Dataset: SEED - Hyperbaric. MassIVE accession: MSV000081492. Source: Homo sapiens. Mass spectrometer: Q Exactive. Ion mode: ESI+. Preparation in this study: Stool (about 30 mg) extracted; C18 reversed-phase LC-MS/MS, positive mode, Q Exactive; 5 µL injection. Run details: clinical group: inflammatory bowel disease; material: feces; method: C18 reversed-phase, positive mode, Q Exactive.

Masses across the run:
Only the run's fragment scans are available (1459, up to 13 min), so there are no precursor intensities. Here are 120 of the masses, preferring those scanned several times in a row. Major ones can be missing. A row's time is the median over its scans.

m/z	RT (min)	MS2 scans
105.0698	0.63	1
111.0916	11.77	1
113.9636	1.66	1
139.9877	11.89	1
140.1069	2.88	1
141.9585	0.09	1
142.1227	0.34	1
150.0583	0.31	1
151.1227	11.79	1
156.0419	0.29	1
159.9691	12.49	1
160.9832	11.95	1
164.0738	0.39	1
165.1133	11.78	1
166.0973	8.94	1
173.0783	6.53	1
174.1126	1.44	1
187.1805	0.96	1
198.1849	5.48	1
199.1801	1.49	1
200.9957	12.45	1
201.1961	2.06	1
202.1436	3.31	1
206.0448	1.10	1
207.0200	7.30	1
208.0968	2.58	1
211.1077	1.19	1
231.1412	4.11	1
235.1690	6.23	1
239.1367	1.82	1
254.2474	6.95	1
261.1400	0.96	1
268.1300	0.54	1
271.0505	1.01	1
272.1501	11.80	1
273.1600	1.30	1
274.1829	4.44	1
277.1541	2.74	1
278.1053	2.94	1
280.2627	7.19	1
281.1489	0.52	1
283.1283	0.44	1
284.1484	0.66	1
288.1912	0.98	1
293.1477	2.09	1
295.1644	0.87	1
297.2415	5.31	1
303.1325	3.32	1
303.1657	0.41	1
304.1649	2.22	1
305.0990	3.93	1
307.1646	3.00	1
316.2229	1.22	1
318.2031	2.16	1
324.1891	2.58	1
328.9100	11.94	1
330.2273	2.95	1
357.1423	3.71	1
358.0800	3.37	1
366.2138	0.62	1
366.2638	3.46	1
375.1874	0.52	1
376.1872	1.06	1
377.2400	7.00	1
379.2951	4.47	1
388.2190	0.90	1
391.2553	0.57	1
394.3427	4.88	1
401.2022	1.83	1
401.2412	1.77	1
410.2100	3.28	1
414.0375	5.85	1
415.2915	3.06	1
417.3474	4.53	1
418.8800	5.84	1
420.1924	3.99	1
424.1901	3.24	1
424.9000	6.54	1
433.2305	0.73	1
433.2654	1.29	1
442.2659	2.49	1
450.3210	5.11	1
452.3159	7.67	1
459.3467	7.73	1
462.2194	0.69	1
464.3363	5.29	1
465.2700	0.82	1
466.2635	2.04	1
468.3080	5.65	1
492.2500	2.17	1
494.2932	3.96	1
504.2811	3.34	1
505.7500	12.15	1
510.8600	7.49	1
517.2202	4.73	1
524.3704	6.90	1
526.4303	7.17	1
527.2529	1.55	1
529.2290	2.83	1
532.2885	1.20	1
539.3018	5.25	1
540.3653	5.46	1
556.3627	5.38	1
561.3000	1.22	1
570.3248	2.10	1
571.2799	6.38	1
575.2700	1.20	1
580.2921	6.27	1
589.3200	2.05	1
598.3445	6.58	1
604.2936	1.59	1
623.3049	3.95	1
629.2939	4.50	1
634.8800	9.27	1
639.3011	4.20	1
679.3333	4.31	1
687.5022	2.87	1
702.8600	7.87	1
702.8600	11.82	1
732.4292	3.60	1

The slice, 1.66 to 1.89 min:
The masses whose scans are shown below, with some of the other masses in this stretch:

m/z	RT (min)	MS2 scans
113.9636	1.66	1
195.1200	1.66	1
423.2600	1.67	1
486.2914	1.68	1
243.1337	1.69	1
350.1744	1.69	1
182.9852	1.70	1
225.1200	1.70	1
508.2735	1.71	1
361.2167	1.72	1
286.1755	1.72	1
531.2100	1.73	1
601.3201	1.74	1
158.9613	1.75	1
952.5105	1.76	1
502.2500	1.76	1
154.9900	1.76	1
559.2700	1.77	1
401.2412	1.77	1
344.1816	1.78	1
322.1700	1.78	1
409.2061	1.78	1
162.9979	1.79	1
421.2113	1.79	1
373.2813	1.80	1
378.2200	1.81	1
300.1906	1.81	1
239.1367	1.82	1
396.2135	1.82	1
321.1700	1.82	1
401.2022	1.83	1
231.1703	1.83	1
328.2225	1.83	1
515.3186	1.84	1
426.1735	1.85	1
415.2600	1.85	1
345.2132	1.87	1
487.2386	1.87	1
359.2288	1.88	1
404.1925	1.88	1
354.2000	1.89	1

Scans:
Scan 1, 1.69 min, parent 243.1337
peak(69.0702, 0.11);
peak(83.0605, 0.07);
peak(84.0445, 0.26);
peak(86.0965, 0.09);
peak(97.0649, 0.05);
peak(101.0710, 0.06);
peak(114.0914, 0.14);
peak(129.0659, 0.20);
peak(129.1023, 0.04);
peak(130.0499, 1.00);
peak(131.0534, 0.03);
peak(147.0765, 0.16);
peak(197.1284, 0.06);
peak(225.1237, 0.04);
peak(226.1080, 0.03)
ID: C11H19N2O4+; most likely C11H18N2O4 as [M+H]+. No structure assigned. Likely class: Carboxylic acids and derivatives.
Peak assignments:
  m/z 69.0702 C5H9+ loss of C6H10N2O4
  m/z 83.0605 C4H7N2+ loss of C7H12O4
  m/z 84.0445 C4H6NO+ loss of C7H13NO3
  m/z 86.0965 C5H12N+ loss of C6H7NO4
  m/z 97.0649 C6H9O+ loss of C5H10N2O3
  m/z 101.0710 C4H9N2O+ loss of C7H10O3
  m/z 114.0914 C6H12NO+ loss of C5H7NO3
  m/z 129.0659 C5H9N2O2+ loss of C6H10O2
  m/z 129.1023 C6H13N2O+ loss of C5H6O3
  m/z 130.0499 C5H8NO3+ loss of C6H11NO
  m/z 147.0765 C5H11N2O3+ loss of C6H8O
  m/z 197.1284 C10H17N2O2+ loss of CH2O2
  m/z 225.1237 C11H17N2O3+ loss of H2O

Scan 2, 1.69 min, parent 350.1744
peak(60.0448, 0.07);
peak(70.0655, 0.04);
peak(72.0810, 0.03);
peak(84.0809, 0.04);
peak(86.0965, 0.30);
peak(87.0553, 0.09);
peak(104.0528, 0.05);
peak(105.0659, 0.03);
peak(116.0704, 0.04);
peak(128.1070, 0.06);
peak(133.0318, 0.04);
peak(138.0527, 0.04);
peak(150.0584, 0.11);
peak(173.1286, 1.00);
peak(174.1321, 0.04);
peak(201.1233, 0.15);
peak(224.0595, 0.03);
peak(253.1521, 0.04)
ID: C14H28N3O5S+; most likely C14H27N3O5S as [M+H]+. No structure assigned.
Peak assignments:
  m/z 60.0448 C2H6NO+
  m/z 84.0809 C5H10N+
  m/z 86.0965 C5H12N+
  m/z 87.0553 C3H7N2O+
  m/z 104.0528 C4H10NS+
  m/z 116.0704 C5H10NO2+
  m/z 128.1070 C7H14NO+
  m/z 150.0584 C5H12NO2S+
  m/z 173.1286 C8H17N2O2+ loss of C6H11NO3S
  m/z 201.1233 C9H17N2O3+ loss of C5H11NO2S

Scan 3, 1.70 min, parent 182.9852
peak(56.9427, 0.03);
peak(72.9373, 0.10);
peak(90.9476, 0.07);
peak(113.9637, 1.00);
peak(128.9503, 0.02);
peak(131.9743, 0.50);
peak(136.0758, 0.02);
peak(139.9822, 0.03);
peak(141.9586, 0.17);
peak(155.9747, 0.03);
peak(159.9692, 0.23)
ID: Reads as inorganic or metal-containing ion.

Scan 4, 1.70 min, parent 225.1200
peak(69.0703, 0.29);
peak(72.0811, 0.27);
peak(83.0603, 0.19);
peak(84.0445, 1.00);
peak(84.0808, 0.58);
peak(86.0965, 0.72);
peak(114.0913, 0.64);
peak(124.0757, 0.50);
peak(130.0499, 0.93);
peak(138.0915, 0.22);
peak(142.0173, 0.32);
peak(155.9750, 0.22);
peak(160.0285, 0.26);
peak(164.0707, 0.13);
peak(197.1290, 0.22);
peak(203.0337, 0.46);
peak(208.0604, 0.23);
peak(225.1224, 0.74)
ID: Best ion formula, uncertain: C9H18N2NaO3+. This spectrum alone may not be enough to confirm it.
Peak assignments:
  m/z 69.0703 C5H9+ loss of C4H9N2NaO3
  m/z 72.0811 C4H10N+ loss of C5H8NNaO3
  m/z 83.0603 C4H7N2+ loss of C5H11NaO3
  m/z 84.0445 C4H6NO+ loss of C5H12NNaO2
  m/z 84.0808 C5H10N+ loss of C4H8NNaO3
  m/z 86.0965 C5H12N+ loss of C4H6NNaO3
  m/z 114.0913 C6H12NO+ loss of C3H6NNaO2
  m/z 124.0757 C7H10NO+
  m/z 130.0499 C5H8NO3+ loss of C4H10NNa
  m/z 138.0915 C8H12NO+
  m/z 225.1224 C9H18N2NaO3+ (precursor)

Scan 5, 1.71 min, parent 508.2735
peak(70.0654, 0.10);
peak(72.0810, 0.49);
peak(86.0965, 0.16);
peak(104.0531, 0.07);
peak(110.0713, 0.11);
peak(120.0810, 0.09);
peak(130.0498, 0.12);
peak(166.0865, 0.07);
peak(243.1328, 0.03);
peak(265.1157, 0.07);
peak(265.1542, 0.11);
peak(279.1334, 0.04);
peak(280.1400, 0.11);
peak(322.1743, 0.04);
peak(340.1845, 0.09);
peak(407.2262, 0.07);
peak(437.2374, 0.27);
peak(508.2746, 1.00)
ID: C22H39N5NaO7+; most likely C22H39N5O7 as [M+Na]+. No structure assigned. Another ion of the same compound would help confirm this.
Peak assignments:
  m/z 70.0654 C4H8N+
  m/z 72.0810 C4H10N+
  m/z 86.0965 C5H12N+
  m/z 110.0713 C5H8N3+
  m/z 120.0810 C8H10N+
  m/z 130.0498 C5H8NO3+
  m/z 166.0865 C9H12NO2+
  m/z 265.1157 C11H18N2NaO4+
  m/z 265.1542 C14H21N2O3+
  m/z 279.1334 C14H19N2O4+
  m/z 322.1743 C14H25N3NaO4+ loss of C8H14N2O3
  m/z 340.1845 C14H27N3NaO5+ loss of C8H12N2O2
  m/z 407.2262 C18H32N4NaO5+ loss of C4H7NO2
  m/z 437.2374 C19H34N4NaO6+ loss of C3H5NO
  m/z 508.2746 C22H39N5NaO7+ (precursor)

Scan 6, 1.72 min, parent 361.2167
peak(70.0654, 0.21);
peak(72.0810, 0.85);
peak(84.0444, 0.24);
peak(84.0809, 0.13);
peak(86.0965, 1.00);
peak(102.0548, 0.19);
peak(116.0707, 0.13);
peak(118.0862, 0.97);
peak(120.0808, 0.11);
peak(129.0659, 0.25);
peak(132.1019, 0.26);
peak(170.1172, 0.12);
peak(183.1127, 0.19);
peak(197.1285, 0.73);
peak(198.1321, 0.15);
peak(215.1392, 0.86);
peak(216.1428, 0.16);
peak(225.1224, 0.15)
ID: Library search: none. No confident formula. By mass alone: 170.1172 C9H16NO2+, 132.1019 C6H14NO2+, 129.0659 C5H9N2O2+, 120.0808 C8H10N+, 118.0862 C5H12NO2+, 116.0707 C5H10NO2+, 102.0548 C4H8NO2+, 86.0965 C5H12N+, 84.0809 C5H10N+, 84.0444 C4H6NO+, 72.0810 C4H10N+, 70.0654 C4H8N+. Possible markers: 86.0965 (leucine or isoleucine immonium), 84.0444 (glutamate or glutamine fragment), 70.0654 (proline immonium).

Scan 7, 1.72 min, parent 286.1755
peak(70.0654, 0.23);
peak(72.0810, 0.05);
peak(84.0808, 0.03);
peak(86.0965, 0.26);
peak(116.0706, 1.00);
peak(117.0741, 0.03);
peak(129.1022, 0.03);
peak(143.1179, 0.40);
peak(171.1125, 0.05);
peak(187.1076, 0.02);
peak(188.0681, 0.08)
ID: [M+H]+ of C13H23N3O4; a weak lead is Ala-Val-Pro, CC(N)C(=O)NC(C(=O)N1CCCC1C(=O)O)C(C)C or something close to it.
Peak assignments:
  m/z 70.0654 C4H8N+
  m/z 72.0810 C4H10N+
  m/z 86.0965 C5H12N+
  m/z 116.0706 C5H10NO2+ loss of C8H14N2O2
  m/z 143.1179 C7H15N2O+ loss of C6H9NO3
  m/z 171.1125 C8H15N2O2+ loss of C5H9NO2

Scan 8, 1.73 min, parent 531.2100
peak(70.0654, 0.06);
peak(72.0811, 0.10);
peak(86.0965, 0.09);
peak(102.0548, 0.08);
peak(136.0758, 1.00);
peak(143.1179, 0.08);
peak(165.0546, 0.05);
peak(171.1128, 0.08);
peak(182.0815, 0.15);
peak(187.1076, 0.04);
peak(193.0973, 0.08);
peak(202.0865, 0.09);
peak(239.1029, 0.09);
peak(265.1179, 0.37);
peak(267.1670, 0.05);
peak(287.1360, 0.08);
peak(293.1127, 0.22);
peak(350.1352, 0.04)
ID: C25H31N4O9+; most likely C25H30N4O9 as [M+H]+. No structure assigned.
Ranked candidates for C25H30N4O9 [M+H]+:
  NC(Cc1ccc(O)cc1)C(=O)NC(CCC(=O)O)C(=O)NCC(=O)NC(Cc1ccc(O)cc1)C(=O)O (in silico) (0.21)
  not listed (0.79)
Peak assignments:
  m/z 70.0654 C4H8N+
  m/z 72.0811 C4H10N+
  m/z 86.0965 C5H12N+
  m/z 102.0548 C4H8NO2+
  m/z 136.0758 C8H10NO+
  m/z 143.1179 C7H15N2O+
  m/z 165.0546 C9H9O3+
  m/z 171.1128 C8H15N2O2+
  m/z 182.0815 C9H12NO3+
  m/z 193.0973 C10H13N2O2+
  m/z 202.0865 C12H12NO2+
  m/z 239.1029 C11H15N2O4+
  m/z 265.1179 C13H17N2O4+
  m/z 267.1670 C9H23N4O5+
  m/z 287.1360 C11H19N4O5+
  m/z 293.1127 C14H17N2O5+
  m/z 350.1352 C16H20N3O6+ loss of C9H11NO3

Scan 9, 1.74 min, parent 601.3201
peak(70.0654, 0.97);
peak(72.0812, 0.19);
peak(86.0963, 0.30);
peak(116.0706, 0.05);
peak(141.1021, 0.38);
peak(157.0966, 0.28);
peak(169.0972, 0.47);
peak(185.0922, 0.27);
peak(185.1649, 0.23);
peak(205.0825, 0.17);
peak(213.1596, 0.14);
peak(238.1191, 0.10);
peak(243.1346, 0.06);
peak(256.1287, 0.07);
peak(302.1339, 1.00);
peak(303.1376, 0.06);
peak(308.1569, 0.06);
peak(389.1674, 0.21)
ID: C26H45N6O10+; most likely C26H44N6O10 as [M+H]+. No structure assigned. Likely class: Polypeptides.
Peak assignments:
  m/z 70.0654 C4H8N+
  m/z 72.0812 C4H10N+
  m/z 86.0963 C5H12N+
  m/z 116.0706 C5H10NO2+
  m/z 141.1021 C7H13N2O+
  m/z 157.0966 C7H13N2O2+
  m/z 169.0972 C8H13N2O2+
  m/z 185.0922 C8H13N2O3+
  m/z 185.1649 C10H21N2O+
  m/z 213.1596 C11H21N2O2+
  m/z 238.1191 C11H16N3O3+
  m/z 256.1287 C11H18N3O4+
  m/z 302.1339 C12H20N3O6+
  m/z 308.1569 C10H22N5O6+
  m/z 389.1674 C15H25N4O8+

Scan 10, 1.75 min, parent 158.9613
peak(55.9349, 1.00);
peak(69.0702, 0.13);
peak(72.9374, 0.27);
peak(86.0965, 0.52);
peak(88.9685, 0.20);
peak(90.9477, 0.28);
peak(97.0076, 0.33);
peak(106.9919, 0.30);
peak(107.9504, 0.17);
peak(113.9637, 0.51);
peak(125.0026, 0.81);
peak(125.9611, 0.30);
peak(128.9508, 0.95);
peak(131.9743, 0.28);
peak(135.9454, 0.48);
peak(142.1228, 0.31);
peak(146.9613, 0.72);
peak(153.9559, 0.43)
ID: Reads as salt cluster ion.

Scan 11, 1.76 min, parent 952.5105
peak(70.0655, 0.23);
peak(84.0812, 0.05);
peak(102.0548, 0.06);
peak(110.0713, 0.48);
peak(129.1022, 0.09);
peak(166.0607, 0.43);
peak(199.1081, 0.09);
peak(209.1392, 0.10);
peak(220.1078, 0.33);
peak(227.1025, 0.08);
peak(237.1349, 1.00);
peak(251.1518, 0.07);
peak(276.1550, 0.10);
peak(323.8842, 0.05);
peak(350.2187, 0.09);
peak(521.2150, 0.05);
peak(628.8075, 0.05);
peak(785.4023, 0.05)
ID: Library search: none. No confident formula. By mass alone: 129.1022 C6H13N2O+, 110.0713 C5H8N3+, 102.0548 C4H8NO2+, 70.0655 C4H8N+. Possible markers: 110.0713 (histidine immonium), 70.0655 (proline immonium).

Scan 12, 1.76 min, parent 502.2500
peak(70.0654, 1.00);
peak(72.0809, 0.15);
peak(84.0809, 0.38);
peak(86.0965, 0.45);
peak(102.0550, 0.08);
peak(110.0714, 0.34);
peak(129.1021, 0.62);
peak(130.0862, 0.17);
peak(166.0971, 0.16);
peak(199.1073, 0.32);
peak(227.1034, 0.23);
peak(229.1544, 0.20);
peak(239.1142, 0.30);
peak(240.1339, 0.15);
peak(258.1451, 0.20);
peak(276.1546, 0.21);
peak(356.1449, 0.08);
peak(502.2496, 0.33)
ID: Best ion formula, uncertain: C21H36N5O9+.
Peak assignments:
  m/z 70.0654 C4H8N+
  m/z 72.0809 C4H10N+
  m/z 84.0809 C5H10N+
  m/z 86.0965 C5H12N+
  m/z 102.0550 C4H8NO2+
  m/z 110.0714 C5H8N3+
  m/z 129.1021 C6H13N2O+
  m/z 130.0862 C6H12NO2+
  m/z 166.0971 C8H12N3O+
  m/z 199.1073 C9H15N2O3+
  m/z 227.1034 C10H15N2O4+
  m/z 229.1544 C11H21N2O3+
  m/z 239.1142 C10H15N4O3+
  m/z 240.1339 C11H18N3O3+
  m/z 258.1451 C11H20N3O4+
  m/z 276.1546 C11H22N3O5+
  m/z 356.1449 C15H22N3O7+ loss of C6H14N2O2
  m/z 502.2496 C21H36N5O9+ (precursor)

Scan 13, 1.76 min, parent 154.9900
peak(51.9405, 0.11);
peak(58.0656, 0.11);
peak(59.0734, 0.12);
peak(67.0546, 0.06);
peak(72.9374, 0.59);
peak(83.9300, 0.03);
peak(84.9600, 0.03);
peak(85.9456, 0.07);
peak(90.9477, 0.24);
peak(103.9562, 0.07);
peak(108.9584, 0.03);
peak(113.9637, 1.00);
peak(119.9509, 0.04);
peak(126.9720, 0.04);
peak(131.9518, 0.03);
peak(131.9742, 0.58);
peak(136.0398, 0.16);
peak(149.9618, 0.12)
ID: Reads as inorganic or metal-containing ion.

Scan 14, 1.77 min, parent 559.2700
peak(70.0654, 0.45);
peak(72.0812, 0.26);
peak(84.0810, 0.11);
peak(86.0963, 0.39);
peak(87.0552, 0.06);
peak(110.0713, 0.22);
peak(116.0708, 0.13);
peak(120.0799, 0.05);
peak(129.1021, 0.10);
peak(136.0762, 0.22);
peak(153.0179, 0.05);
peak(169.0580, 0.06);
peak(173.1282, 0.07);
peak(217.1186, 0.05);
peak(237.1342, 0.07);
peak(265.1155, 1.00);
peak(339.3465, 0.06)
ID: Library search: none. No confident formula. By mass alone: 173.1282 C8H17N2O2+, 136.0762 C8H10NO+, 129.1021 C6H13N2O+, 116.0708 C5H10NO2+, 110.0713 C5H8N3+, 87.0552 C3H7N2O+, 86.0963 C5H12N+, 84.0810 C5H10N+, 72.0812 C4H10N+, 70.0654 C4H8N+. Possible markers: 136.0762 (tyrosine immonium), 110.0713 (histidine immonium), 86.0963 (leucine or isoleucine immonium).

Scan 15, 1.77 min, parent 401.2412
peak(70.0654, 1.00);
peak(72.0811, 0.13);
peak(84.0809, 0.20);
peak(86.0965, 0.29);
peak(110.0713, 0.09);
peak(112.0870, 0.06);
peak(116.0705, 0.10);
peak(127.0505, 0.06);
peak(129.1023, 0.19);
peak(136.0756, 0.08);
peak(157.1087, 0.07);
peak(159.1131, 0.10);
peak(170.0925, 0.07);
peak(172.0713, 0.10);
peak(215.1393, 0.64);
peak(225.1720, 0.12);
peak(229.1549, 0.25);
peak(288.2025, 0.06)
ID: C18H33N4O6+; most likely C18H32N4O6 as [M+H]+. No structure assigned.
Peak assignments:
  m/z 70.0654 C4H8N+
  m/z 72.0811 C4H10N+
  m/z 84.0809 C5H10N+
  m/z 86.0965 C5H12N+
  m/z 110.0713 C5H8N3+
  m/z 112.0870 C5H10N3+
  m/z 116.0705 C5H10NO2+
  m/z 127.0505 C5H7N2O2+
  m/z 129.1023 C6H13N2O+
  m/z 136.0756 C8H10NO+
  m/z 157.1087 C6H13N4O+
  m/z 159.1131 C7H15N2O2+
  m/z 170.0925 C7H12N3O2+
  m/z 172.0713 C6H10N3O3+
  m/z 215.1393 C10H19N2O3+ loss of C8H14N2O3
  m/z 229.1549 C11H21N2O3+ loss of C7H12N2O3

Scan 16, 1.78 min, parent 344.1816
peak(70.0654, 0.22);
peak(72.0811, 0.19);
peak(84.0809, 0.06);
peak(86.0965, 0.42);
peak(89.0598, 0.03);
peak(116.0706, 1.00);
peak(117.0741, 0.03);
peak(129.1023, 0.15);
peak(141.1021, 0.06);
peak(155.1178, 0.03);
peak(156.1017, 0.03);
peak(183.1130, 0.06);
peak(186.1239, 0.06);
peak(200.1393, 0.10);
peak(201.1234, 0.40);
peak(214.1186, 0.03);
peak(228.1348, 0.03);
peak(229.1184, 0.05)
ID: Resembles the [M+H]+ spectrum of Valylproline (CC(C)C(N)C(=O)N1CCCC1C(=O)O, m/z 215.1390); the precursor differs by +C5H7NO3. Ion C15H26N3O6+, neutral C15H25N3O6. The scaffold is a hypothesis.
Peak assignments:
  m/z 70.0654 C4H8N+
  m/z 72.0811 C4H10N+
  m/z 84.0809 C5H10N+
  m/z 86.0965 C5H12N+
  m/z 116.0706 C5H10NO2+
  m/z 129.1023 C6H13N2O+
  m/z 201.1234 C9H17N2O3+ loss of C6H9NO3

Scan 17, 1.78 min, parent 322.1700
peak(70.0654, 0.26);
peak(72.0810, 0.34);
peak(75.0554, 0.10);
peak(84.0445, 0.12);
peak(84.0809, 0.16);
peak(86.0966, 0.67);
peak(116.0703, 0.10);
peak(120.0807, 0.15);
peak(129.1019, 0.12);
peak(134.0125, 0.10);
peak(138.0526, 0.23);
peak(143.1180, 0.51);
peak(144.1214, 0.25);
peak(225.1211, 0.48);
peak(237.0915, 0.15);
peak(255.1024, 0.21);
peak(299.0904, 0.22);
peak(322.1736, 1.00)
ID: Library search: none. No confident formula. By mass alone: 143.1180 C7H15N2O+, 129.1019 C6H13N2O+, 120.0807 C8H10N+, 116.0703 C5H10NO2+, 86.0966 C5H12N+, 84.0809 C5H10N+, 84.0445 C4H6NO+, 75.0554 C2H7N2O+, 72.0810 C4H10N+, 70.0654 C4H8N+. Possible markers: 120.0807 (phenylalanine immonium), 86.0966 (leucine or isoleucine immonium), 84.0809 (lysine or pipecolate immonium).

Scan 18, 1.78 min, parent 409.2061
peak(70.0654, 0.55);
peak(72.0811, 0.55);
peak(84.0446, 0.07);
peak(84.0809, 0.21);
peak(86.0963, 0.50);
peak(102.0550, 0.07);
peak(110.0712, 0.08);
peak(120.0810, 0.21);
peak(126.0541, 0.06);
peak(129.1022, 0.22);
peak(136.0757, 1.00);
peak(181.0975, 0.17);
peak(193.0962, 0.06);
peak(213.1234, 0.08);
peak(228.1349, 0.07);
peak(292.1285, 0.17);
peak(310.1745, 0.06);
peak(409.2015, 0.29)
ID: C19H29N4O6+; most likely C19H28N4O6 as [M+H]+. No structure assigned.
Peak assignments:
  m/z 70.0654 C4H8N+
  m/z 72.0811 C4H10N+
  m/z 84.0446 C4H6NO+
  m/z 84.0809 C5H10N+
  m/z 86.0963 C5H12N+
  m/z 102.0550 C4H8NO2+
  m/z 110.0712 C5H8N3+
  m/z 120.0810 C8H10N+
  m/z 126.0541 C6H8NO2+
  m/z 129.1022 C6H13N2O+
  m/z 136.0757 C8H10NO+
  m/z 181.0975 C9H13N2O2+
  m/z 193.0962 C10H13N2O2+
  m/z 213.1234 C10H17N2O3+ loss of C9H12N2O3
  m/z 228.1349 C10H18N3O3+ loss of C9H11NO3
  m/z 292.1285 C14H18N3O4+ loss of C5H11NO2

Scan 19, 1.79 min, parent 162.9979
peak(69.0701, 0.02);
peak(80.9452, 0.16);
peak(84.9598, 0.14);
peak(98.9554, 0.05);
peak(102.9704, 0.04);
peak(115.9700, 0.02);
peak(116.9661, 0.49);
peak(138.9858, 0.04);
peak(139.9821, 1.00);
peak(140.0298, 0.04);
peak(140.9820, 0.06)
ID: Reads as inorganic or metal-containing ion.

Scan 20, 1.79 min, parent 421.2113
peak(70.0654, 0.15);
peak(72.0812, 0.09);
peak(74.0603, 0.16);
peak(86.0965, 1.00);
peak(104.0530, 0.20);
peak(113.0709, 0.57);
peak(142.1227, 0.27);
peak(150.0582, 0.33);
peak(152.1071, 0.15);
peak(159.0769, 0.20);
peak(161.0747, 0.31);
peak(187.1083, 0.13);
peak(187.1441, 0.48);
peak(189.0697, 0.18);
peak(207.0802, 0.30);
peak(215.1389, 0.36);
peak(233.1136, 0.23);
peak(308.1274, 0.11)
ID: Best ion formula, uncertain: C17H33N4O6S+.
Peak assignments:
  m/z 70.0654 C4H8N+
  m/z 72.0812 C4H10N+
  m/z 74.0603 C3H8NO+
  m/z 86.0965 C5H12N+
  m/z 104.0530 C4H10NS+
  m/z 113.0709 C5H9N2O+
  m/z 142.1227 C8H16NO+
  m/z 150.0582 C5H12NO2S+
  m/z 152.1071 C9H14NO+
  m/z 159.0769 C6H11N2O3+
  m/z 161.0747 C6H13N2OS+
  m/z 187.1083 C8H15N2O3+
  m/z 187.1441 C9H19N2O2+
  m/z 215.1389 C10H19N2O3+
  m/z 233.1136 C9H17N2O5+ loss of C8H16N2OS
  m/z 308.1274 C11H22N3O5S+ loss of C6H11NO

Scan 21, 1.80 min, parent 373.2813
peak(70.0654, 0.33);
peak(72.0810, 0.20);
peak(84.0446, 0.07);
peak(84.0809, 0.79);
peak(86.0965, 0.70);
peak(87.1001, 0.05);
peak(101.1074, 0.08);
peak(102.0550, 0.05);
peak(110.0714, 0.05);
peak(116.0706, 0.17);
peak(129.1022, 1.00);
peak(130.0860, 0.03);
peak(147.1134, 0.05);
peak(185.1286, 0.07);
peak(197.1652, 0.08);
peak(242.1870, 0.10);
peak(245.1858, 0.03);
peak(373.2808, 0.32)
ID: [M+H]+ of C18H36N4O4; a weak lead is Lys-Ile-Leu, CCC(C)C(NC(=O)C(N)CCCCN)C(=O)NC(CC(C)C)C(=O)O or something close to it.
Peak assignments:
  m/z 70.0654 C4H8N+
  m/z 72.0810 C4H10N+
  m/z 84.0446 C4H6NO+
  m/z 84.0809 C5H10N+
  m/z 86.0965 C5H12N+
  m/z 101.1074 C5H13N2+
  m/z 102.0550 C4H8NO2+
  m/z 110.0714 C5H8N3+
  m/z 116.0706 C5H10NO2+
  m/z 129.1022 C6H13N2O+
  m/z 147.1134 C6H15N2O2+
  m/z 185.1286 C9H17N2O2+ loss of C9H20N2O2
  m/z 197.1652 C11H21N2O+ loss of C7H16N2O3
  m/z 242.1870 C12H24N3O2+ loss of C6H13NO2
  m/z 373.2808 C18H37N4O4+ (precursor)

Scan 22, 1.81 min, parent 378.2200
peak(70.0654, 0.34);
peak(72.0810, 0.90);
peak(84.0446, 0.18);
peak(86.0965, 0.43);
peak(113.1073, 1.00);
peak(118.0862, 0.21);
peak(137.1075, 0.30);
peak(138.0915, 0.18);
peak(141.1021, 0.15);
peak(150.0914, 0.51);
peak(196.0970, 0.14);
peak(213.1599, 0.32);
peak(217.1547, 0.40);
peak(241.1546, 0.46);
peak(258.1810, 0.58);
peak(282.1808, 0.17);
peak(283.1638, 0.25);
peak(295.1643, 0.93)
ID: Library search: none. No confident formula. By mass alone: 150.0914 C9H12NO+, 141.1021 C7H13N2O+, 138.0915 C8H12NO+, 137.1075 C8H13N2+, 118.0862 C5H12NO2+, 113.1073 C6H13N2+, 86.0965 C5H12N+, 84.0446 C4H6NO+, 72.0810 C4H10N+, 70.0654 C4H8N+. Possible markers: 86.0965 (leucine or isoleucine immonium), 84.0446 (glutamate or glutamine fragment), 70.0654 (proline immonium).

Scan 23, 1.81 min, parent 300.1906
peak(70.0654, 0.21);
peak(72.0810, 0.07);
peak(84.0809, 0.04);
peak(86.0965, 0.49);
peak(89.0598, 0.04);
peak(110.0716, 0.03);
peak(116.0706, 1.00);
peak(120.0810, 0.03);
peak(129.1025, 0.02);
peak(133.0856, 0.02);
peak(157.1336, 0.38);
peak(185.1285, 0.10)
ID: [M+H]+ of C14H25N3O4; a weak lead is Ala-Ile-Pro, CCC(C)C(NC(=O)C(C)N)C(=O)N1CCCC1C(=O)O or something close to it. Likely class: Carboxylic acids and derivatives.
Ranked candidates for C14H25N3O4 [M+H]+:
  Ala-Ile-Pro, CCC(C)C(NC(=O)C(C)N)C(=O)N1CCCC1C(=O)O (0.31)
  Ala-Leu-Pro, CC(C)CC(NC(=O)C(C)N)C(=O)N1CCCC1C(=O)O (0.04)
  Leu-Ala-Pro, CC(C)CC(N)C(=O)NC(C)C(=O)N1CCCC1C(=O)O (0.03)
  not listed (0.62)
Peak assignments:
  m/z 70.0654 C4H8N+
  m/z 72.0810 C4H10N+
  m/z 84.0809 C5H10N+
  m/z 86.0965 C5H12N+
  m/z 116.0706 C5H10NO2+ loss of C9H16N2O2
  m/z 157.1336 C8H17N2O+ loss of C6H9NO3
  m/z 185.1285 C9H17N2O2+ loss of C5H9NO2

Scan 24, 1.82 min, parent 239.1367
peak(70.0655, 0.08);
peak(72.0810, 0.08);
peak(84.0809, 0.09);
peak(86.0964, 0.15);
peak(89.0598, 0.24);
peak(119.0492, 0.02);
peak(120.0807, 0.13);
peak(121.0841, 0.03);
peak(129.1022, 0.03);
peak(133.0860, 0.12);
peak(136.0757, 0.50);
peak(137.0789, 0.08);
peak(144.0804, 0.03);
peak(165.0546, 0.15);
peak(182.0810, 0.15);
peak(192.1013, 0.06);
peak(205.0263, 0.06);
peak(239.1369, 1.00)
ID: C10H20N2NaO3+; most likely C10H20N2O3 as [M+Na]+. No structure assigned. Another ion of the same compound would help confirm this.
Peak assignments:
  m/z 70.0655 C4H8N+ loss of C6H12NNaO3
  m/z 72.0810 C4H10N+ loss of C6H10NNaO3
  m/z 84.0809 C5H10N+ loss of C5H10NNaO3
  m/z 86.0964 C5H12N+ loss of C5H8NNaO3
  m/z 89.0598 C4H9O2+ loss of C6H11N2NaO
  m/z 119.0492 C8H7O+
  m/z 120.0807 C8H10N+
  m/z 129.1022 C6H13N2O+ loss of C4H7NaO2
  m/z 133.0860 C6H13O3+ loss of C4H7N2Na
  m/z 136.0757 C8H10NO+
  m/z 144.0804 C10H10N+
  m/z 239.1369 C10H20N2NaO3+ (precursor)

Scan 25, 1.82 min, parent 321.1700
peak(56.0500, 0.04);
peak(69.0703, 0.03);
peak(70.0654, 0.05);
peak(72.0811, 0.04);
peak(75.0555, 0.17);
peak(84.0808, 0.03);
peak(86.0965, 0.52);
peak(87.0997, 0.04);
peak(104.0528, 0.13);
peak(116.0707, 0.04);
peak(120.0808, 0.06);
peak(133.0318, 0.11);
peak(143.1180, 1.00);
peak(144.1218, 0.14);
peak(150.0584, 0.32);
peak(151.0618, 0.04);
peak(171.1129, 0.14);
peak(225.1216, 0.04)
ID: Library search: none. No confident formula. By mass alone: 171.1129 C8H15N2O2+, 143.1180 C7H15N2O+, 120.0808 C8H10N+, 86.0965 C5H12N+, 75.0555 C2H7N2O+, 70.0654 C4H8N+. Possible markers: 86.0965 (leucine or isoleucine immonium).

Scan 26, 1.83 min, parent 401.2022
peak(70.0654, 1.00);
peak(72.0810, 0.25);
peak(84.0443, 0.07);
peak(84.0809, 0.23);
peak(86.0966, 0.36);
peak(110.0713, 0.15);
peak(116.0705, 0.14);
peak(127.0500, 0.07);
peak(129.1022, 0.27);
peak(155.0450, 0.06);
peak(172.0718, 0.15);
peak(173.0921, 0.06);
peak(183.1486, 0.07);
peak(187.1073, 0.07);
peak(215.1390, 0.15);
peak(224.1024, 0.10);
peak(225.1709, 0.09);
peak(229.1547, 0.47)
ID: C17H29N4O7+; most likely C17H28N4O7 as [M+H]+. No structure assigned.
Ranked candidates for C17H28N4O7 [M+H]+:
  CCC(C)C(NC(=O)C1CCCN1C(=O)CNC(=O)C(N)CC(=O)O)C(=O)O (in silico) (0.09)
  CC(C)CC(NC(=O)C1CCCN1C(=O)CNC(=O)C(N)CC(=O)O)C(=O)O (in silico) (0.04)
  not listed (0.87)
Peak assignments:
  m/z 70.0654 C4H8N+
  m/z 72.0810 C4H10N+
  m/z 84.0443 C4H6NO+
  m/z 84.0809 C5H10N+
  m/z 86.0966 C5H12N+
  m/z 110.0713 C5H8N3+
  m/z 116.0705 C5H10NO2+
  m/z 127.0500 C5H7N2O2+
  m/z 129.1022 C6H13N2O+
  m/z 155.0450 C6H7N2O3+
  m/z 172.0718 C6H10N3O3+
  m/z 173.0921 C7H13N2O3+
  m/z 183.1486 C10H19N2O+
  m/z 187.1073 C8H15N2O3+
  m/z 215.1390 C10H19N2O3+ loss of C7H10N2O4
  m/z 224.1024 C10H14N3O3+ loss of C7H15NO4
  m/z 225.1709 C11H21N4O+ loss of C6H8O6
  m/z 229.1547 C11H21N2O3+ loss of C6H8N2O4

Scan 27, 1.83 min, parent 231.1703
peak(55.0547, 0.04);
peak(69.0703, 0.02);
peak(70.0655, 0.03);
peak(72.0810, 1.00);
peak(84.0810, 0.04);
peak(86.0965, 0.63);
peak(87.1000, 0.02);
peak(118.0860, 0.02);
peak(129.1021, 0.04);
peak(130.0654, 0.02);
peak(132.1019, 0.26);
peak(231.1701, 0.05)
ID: C11H23N2O3+; most likely C11H22N2O3 as [M+H]+. No structure assigned. Likely class: Carboxylic acids and derivatives.
Ranked candidates for C11H22N2O3 [M+H]+:
  Valylleucine, CC(C)CC(NC(=O)C(N)C(C)C)C(=O)O (0.08)
  ValylIsoleucine, CCC(C)C(NC(=O)C(N)C(C)C)C(=O)O (0.05)
  not listed (0.87)
Peak assignments:
  m/z 55.0547 C4H7+ loss of C7H16N2O3
  m/z 72.0810 C4H10N+ loss of C7H13NO3
  m/z 86.0965 C5H12N+ loss of C6H11NO3
  m/z 132.1019 C6H14NO2+ loss of C5H9NO
  m/z 231.1701 C11H23N2O3+ (precursor)

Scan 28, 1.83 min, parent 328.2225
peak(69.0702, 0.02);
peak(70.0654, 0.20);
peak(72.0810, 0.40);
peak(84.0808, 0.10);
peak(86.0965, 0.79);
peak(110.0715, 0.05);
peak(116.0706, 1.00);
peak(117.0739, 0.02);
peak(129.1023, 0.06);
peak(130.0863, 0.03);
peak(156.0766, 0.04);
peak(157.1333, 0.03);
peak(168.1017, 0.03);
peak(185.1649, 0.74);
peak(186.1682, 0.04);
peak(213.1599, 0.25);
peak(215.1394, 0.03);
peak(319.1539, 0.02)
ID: C16H30N3O4+; most likely C16H29N3O4 as [M+H]+. No structure assigned. Likely class: Carboxylic acids and derivatives.
Ranked candidates for C16H29N3O4 [M+H]+:
  Ile-Val-Pro, CCC(C)C(N)C(=O)NC(C(=O)N1CCCC1C(=O)O)C(C)C (0.10)
  Val-Ile-Pro, CCC(C)C(NC(=O)C(N)C(C)C)C(=O)N1CCCC1C(=O)O (0.08)
  Leu-Val-Pro, CC(C)CC(N)C(=O)NC(C(=O)N1CCCC1C(=O)O)C(C)C (0.06)
  Val-Leu-Pro, CC(C)CC(NC(=O)C(N)C(C)C)C(=O)N1CCCC1C(=O)O (0.04)
  not listed (0.72)
Peak assignments:
  m/z 70.0654 C4H8N+
  m/z 72.0810 C4H10N+
  m/z 84.0808 C5H10N+
  m/z 86.0965 C5H12N+
  m/z 110.0715 C5H8N3+
  m/z 116.0706 C5H10NO2+
  m/z 129.1023 C6H13N2O+ loss of C10H17NO3
  m/z 156.0766 C6H10N3O2+ loss of C10H20O2
  m/z 185.1649 C10H21N2O+ loss of C6H9NO3
  m/z 213.1599 C11H21N2O2+ loss of C5H9NO2

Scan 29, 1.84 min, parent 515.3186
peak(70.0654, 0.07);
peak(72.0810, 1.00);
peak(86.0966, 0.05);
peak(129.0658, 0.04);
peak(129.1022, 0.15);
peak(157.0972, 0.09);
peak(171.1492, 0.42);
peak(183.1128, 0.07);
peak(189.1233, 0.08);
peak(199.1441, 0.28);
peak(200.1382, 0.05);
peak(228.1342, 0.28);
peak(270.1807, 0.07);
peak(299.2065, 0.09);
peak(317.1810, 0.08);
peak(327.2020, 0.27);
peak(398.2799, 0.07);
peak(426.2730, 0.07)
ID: C23H43N6O7+; most likely C23H42N6O7 as [M+H]+. No structure assigned.
Ranked candidates for C23H42N6O7 [M+H]+:
  CC(NC(=O)C(NC(=O)C(C)NC(=O)CNC(=O)C(NC(=O)C(N)C(C)C)C(C)C)C(C)C)C(=O)O (in silico) (0.13)
  not listed (0.87)
Peak assignments:
  m/z 70.0654 C4H8N+
  m/z 72.0810 C4H10N+
  m/z 86.0966 C5H12N+
  m/z 129.0658 C5H9N2O2+
  m/z 129.1022 C6H13N2O+
  m/z 157.0972 C7H13N2O2+
  m/z 171.1492 C9H19N2O+
  m/z 183.1128 C9H15N2O2+
  m/z 189.1233 C8H17N2O3+
  m/z 199.1441 C10H19N2O2+
  m/z 228.1342 C10H18N3O3+
  m/z 270.1807 C13H24N3O3+
  m/z 317.1810 C13H25N4O5+ loss of C10H18N2O2
  m/z 327.2020 C15H27N4O4+ loss of C8H16N2O3

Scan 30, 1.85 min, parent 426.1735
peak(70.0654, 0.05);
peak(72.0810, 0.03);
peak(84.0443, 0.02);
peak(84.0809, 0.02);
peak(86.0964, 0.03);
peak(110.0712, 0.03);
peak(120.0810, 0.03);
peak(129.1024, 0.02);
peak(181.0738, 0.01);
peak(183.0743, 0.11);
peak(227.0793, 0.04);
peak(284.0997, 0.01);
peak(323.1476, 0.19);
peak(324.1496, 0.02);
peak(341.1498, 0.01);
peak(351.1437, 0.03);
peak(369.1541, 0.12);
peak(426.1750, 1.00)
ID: C19H25N5NaO5+; most likely C19H25N5O5 as [M+Na]+. No structure assigned.
Ranked candidates for C19H25N5O5 [M+Na]+:
  CC(N)C(=O)NC(C)C(=O)NC(Cc1c[nH]c2ccccc12)C(=O)NCC(=O)O (in silico) (0.21)
  not listed (0.79)
Peak assignments:
  m/z 70.0654 C4H8N+
  m/z 72.0810 C4H10N+
  m/z 84.0443 C4H6NO+
  m/z 84.0809 C5H10N+
  m/z 86.0964 C5H12N+
  m/z 110.0712 C5H8N3+
  m/z 120.0810 C8H10N+
  m/z 129.1024 C6H13N2O+
  m/z 181.0738 C10H10N2Na+
  m/z 183.0743 C6H12N2NaO3+
  m/z 227.0793 C11H12N2NaO2+ loss of C8H13N3O3
  m/z 323.1476 C16H20N4NaO2+ loss of C3H5NO3
  m/z 351.1437 C17H20N4NaO3+ loss of C2H5NO2
  m/z 369.1541 C17H22N4NaO4+ loss of C2H3NO
  m/z 426.1750 C19H25N5NaO5+ (precursor)

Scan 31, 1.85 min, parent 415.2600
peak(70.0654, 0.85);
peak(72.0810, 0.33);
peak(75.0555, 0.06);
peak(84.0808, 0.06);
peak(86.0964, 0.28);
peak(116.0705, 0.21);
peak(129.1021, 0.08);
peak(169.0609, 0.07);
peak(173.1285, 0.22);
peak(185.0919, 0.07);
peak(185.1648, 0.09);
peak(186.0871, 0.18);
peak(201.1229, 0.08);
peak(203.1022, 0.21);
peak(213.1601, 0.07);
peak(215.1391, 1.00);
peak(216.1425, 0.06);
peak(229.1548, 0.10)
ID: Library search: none. Formula candidates: C24H35N2O4+, score 0.14. By mass alone: 173.1285 C8H17N2O2+, 169.0609 C7H9N2O3+, 129.1021 C6H13N2O+, 116.0705 C5H10NO2+, 86.0964 C5H12N+, 84.0808 C5H10N+, 75.0555 C2H7N2O+, 72.0810 C4H10N+, 70.0654 C4H8N+. Possible markers: 86.0964 (leucine or isoleucine immonium), 70.0654 (proline immonium).

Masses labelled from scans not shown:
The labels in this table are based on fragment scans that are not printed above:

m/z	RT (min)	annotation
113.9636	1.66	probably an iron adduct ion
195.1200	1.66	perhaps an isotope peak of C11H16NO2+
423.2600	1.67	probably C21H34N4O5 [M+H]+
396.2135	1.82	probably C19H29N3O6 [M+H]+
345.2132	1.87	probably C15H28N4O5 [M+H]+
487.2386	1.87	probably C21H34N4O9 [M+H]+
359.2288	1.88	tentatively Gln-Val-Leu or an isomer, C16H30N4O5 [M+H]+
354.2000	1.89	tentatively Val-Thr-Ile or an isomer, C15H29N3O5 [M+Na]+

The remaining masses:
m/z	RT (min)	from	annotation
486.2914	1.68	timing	probably [M+H]+ of the molecule that gives 508.2735 (C22H39N5O7)
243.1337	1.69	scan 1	probably C11H18N2O4 [M+H]+
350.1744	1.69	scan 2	probably C14H27N3O5S [M+H]+
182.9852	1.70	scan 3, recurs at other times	probably an inorganic or metal-containing ion (perhaps background, or a peak's tail)
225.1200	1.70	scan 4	tentatively C9H18N2NaO3+
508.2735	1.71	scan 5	probably C22H39N5O7 [M+Na]+
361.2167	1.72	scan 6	unknown
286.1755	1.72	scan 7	tentatively Ala-Val-Pro or an isomer, C13H23N3O4 [M+H]+
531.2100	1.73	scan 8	probably C25H30N4O9 [M+H]+
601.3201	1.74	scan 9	probably C26H44N6O10 [M+H]+
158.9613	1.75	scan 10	probably a salt cluster ion
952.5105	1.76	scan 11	unknown
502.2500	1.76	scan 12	tentatively C21H36N5O9+
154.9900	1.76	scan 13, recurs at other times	probably an inorganic or metal-containing ion (perhaps background, or a peak's tail)
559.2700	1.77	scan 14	unknown
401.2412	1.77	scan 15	probably C18H32N4O6 [M+H]+
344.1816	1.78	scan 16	probably C15H25N3O6 [M+H]+
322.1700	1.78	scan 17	unknown
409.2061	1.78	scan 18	probably C19H28N4O6 [M+H]+
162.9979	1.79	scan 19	probably an inorganic or metal-containing ion
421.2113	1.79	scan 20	tentatively C17H33N4O6S+
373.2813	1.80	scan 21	tentatively Lys-Ile-Leu or an isomer, C18H36N4O4 [M+H]+
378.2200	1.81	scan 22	unknown
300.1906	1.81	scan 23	tentatively Ala-Ile-Pro or an isomer, C14H25N3O4 [M+H]+
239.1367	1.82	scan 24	probably C10H20N2O3 [M+Na]+
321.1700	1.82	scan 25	unknown
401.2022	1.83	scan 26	probably C17H28N4O7 [M+H]+
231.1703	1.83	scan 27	probably C11H22N2O3 [M+H]+
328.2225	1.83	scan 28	probably C16H29N3O4 [M+H]+
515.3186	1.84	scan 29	probably C23H42N6O7 [M+H]+
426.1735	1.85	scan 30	probably C19H25N5O5 [M+Na]+
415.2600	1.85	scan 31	unknown
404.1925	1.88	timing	probably [M+H]+ of the molecule that gives 426.1735 (C19H25N5O5)

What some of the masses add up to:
- At 1.71 min, 2 masses probably come from one molecule, C22H39N5O7: 508.2735 [M+Na]+ and 486.2914 [M+H]+.
- At 1.85 min, 2 masses probably come from one molecule, C19H25N5O5: 426.1735 [M+Na]+ and 404.1925 [M+H]+.